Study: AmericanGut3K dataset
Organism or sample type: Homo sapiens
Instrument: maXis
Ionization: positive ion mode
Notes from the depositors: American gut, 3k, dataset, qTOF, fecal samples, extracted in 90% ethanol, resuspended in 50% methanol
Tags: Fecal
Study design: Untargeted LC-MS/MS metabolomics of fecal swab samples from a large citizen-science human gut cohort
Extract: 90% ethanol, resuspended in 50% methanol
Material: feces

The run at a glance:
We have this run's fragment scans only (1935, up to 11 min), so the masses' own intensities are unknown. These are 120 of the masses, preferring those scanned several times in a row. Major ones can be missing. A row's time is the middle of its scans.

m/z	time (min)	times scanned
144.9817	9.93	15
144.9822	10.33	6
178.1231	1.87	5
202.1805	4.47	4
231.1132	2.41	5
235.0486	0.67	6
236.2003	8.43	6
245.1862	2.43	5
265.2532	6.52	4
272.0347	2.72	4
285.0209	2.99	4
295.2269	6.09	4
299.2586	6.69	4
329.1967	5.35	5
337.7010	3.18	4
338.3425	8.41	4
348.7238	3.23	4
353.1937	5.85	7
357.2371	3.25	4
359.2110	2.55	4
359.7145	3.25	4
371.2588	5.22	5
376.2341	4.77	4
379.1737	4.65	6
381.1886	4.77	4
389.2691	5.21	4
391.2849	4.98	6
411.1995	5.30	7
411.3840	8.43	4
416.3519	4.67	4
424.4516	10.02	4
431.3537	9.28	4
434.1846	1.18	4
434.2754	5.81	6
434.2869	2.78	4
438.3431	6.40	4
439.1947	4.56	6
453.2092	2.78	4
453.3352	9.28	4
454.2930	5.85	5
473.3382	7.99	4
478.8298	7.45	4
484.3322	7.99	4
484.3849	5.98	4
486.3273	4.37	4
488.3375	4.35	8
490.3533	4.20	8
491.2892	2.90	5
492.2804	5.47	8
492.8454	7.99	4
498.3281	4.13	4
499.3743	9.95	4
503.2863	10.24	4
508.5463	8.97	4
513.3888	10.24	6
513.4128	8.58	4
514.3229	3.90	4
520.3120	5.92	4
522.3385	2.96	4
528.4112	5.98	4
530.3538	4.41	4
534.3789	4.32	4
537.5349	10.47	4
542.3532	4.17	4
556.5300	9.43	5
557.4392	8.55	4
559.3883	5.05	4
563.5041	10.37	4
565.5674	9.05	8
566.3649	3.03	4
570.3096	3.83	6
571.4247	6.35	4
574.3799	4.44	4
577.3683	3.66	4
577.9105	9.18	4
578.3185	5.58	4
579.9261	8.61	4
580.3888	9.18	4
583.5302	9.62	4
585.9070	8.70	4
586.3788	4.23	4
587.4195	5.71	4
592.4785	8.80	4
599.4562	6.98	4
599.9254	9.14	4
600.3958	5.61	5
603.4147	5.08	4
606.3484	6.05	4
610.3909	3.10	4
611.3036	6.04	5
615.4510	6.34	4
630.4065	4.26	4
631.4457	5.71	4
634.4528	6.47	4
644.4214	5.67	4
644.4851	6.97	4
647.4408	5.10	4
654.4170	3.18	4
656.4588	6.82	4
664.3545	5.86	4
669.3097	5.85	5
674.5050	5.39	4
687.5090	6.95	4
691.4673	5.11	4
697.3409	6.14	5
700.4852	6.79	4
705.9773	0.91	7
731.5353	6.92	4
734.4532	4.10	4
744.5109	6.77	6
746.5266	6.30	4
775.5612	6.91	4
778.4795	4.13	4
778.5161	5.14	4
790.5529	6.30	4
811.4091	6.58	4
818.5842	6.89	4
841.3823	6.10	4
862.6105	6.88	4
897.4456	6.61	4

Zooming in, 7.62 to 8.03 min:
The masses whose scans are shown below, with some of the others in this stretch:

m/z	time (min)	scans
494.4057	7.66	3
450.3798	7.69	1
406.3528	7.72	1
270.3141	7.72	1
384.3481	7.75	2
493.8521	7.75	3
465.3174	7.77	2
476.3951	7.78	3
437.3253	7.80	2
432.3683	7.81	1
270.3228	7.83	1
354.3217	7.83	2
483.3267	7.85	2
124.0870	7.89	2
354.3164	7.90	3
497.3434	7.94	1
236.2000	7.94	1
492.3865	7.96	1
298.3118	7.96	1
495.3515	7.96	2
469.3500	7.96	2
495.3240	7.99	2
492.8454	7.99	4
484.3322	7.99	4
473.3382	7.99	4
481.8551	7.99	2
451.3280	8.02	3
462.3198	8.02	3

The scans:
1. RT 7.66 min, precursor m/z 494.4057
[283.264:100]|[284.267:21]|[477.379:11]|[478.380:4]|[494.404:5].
The ion is C26H56NO7+. Much of the strong signal is not assigned to this ion.

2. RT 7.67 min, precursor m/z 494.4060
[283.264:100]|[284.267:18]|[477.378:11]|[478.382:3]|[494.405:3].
The ion is C26H56NO7+. Much of the strong signal is not assigned to this ion.

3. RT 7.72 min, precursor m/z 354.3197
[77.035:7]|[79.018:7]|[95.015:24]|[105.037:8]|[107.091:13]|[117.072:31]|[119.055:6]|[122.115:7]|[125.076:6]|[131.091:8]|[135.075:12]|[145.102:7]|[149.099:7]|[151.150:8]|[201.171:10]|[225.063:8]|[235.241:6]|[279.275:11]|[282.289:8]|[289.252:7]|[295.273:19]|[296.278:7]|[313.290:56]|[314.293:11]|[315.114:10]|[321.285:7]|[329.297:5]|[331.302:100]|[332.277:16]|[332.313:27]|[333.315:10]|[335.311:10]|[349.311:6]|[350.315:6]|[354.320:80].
Small ions: 145.102 C11H13+, 79.018 C5H3O+. Formula: undetermined. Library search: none.

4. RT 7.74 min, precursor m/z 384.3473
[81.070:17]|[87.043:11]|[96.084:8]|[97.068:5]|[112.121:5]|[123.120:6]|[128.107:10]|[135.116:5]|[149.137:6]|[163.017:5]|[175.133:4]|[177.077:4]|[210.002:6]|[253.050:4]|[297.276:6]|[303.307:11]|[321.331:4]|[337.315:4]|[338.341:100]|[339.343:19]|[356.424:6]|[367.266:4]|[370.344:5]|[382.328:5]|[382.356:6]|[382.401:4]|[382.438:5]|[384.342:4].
Likely formula C23H45NO3 ([M+H]+, ion C23H46NO3+). Estimated probability 0.71.
Peak formulas, by exact mass:
  81.070: C6H9+
  128.107: C7H14NO+
  135.116: C10H15+
  297.276: C19H37O2+ loss of C4H9NO
  338.341: C22H44NO+ loss of CH2O2
  384.342: C23H46NO3+ precursor

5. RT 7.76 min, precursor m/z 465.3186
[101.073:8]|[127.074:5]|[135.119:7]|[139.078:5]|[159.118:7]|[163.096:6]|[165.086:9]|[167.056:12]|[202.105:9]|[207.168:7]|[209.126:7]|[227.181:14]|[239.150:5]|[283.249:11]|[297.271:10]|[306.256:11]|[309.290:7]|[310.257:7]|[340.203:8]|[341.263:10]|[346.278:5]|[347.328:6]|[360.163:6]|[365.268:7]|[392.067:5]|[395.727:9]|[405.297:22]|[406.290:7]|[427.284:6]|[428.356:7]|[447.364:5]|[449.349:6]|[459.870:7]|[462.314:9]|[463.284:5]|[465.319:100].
Ion formula probably C25H46NaO6+. This scan alone may not settle the call.

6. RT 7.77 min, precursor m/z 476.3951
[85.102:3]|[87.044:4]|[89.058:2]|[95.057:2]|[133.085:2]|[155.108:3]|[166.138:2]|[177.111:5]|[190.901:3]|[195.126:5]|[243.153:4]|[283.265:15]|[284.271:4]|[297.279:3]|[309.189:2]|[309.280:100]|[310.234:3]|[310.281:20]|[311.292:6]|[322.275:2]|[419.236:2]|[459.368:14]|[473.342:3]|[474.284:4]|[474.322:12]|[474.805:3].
The ion is C26H54NO6+. Much of the strong signal is not assigned to this ion.

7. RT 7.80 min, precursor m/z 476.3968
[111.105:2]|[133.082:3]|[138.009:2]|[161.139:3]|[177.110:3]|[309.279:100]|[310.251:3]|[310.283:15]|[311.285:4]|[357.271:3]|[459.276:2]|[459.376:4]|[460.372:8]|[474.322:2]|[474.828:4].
Ion formula probably C26H54NO6+. This scan alone may not settle the call. Much of the strong signal is not assigned to this ion.

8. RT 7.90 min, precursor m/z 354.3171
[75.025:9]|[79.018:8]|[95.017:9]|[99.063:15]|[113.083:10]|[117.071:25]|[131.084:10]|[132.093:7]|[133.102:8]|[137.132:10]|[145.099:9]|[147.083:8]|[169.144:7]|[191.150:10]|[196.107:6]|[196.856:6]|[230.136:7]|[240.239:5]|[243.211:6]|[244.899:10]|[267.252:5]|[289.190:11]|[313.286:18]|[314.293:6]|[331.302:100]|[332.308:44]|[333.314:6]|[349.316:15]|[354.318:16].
Small ions: 137.132 C10H17+, 79.018 C5H3O+. Formula: undetermined. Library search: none.

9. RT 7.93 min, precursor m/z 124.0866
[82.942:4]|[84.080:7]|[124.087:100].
The ion is C6H10N3+. This scan alone may not settle the call.

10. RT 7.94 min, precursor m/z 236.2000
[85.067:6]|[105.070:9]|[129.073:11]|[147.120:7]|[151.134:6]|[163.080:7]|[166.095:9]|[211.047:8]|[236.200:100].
Ion formula probably C15H26NO+. This scan alone may not settle the call.

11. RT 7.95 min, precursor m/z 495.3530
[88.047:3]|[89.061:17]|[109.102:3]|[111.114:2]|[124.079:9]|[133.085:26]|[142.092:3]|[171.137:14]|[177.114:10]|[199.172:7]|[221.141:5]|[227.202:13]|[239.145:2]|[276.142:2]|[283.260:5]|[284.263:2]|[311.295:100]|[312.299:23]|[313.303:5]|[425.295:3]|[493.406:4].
Ion formula probably C24H52N2O6P+. This scan alone may not settle the call. Estimated probability 0.59.
Peak formulas, by exact mass:
  171.137: C10H19O2+
  311.295: C20H39O2+ loss of C4H13N2O4P

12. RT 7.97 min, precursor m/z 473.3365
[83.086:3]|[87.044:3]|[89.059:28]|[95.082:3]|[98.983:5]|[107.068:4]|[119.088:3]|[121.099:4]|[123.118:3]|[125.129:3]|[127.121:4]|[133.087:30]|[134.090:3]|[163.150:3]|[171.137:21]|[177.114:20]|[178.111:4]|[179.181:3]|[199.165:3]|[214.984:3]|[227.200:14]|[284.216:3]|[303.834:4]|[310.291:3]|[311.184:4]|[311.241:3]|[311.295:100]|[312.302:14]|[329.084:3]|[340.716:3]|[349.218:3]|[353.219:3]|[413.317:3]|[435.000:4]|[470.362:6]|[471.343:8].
Ion formula probably C28H45N2O4+. This scan alone may not settle the call. Estimated probability 0.83.
Peak formulas, by exact mass:
  171.137: C10H19O2+
  227.200: C14H27O2+
  311.295: C20H39O2+ loss of C8H6N2O2

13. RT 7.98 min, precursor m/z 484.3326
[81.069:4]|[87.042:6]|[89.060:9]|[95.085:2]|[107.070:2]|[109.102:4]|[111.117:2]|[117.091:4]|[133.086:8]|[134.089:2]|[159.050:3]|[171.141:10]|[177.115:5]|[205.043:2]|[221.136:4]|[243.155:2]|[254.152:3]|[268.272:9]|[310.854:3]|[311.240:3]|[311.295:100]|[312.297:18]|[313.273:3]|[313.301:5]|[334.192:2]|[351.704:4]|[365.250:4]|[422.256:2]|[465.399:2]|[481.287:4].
Small ions: 89.060 C4H9O2+. Formula: undetermined. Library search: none.

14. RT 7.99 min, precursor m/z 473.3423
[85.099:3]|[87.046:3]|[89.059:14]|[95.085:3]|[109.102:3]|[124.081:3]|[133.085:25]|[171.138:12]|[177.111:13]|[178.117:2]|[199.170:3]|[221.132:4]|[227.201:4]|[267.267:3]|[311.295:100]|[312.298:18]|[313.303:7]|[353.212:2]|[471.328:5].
Small ions: 171.138 C10H19O2+, 89.059 C4H9O2+. Formula: undetermined. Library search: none.

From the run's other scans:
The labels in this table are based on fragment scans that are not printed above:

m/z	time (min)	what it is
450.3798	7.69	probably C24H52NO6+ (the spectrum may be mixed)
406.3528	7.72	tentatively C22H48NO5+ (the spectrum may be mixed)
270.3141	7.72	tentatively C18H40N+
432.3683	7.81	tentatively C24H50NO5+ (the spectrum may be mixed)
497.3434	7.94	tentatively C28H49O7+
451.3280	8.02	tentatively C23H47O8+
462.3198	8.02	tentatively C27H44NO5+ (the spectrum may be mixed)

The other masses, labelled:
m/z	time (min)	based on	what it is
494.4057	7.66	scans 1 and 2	probably C26H56NO7+ (the spectrum may be mixed)
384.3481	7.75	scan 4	probably C23H45NO3 [M+H]+
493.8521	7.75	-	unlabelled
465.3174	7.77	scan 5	tentatively C25H46NaO6+
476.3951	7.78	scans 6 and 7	probably C26H54NO6+ (the spectrum may be mixed)
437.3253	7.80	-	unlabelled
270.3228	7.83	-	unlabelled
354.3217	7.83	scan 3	unlabelled
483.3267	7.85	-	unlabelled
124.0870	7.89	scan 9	probably C6H10N3+
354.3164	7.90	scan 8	unlabelled
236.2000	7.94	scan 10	tentatively C15H26NO+
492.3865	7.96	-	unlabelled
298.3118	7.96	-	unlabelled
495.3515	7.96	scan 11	tentatively C24H52N2O6P+
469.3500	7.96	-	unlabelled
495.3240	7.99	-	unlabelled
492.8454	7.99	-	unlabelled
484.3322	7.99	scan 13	unlabelled
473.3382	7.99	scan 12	tentatively C28H45N2O4+
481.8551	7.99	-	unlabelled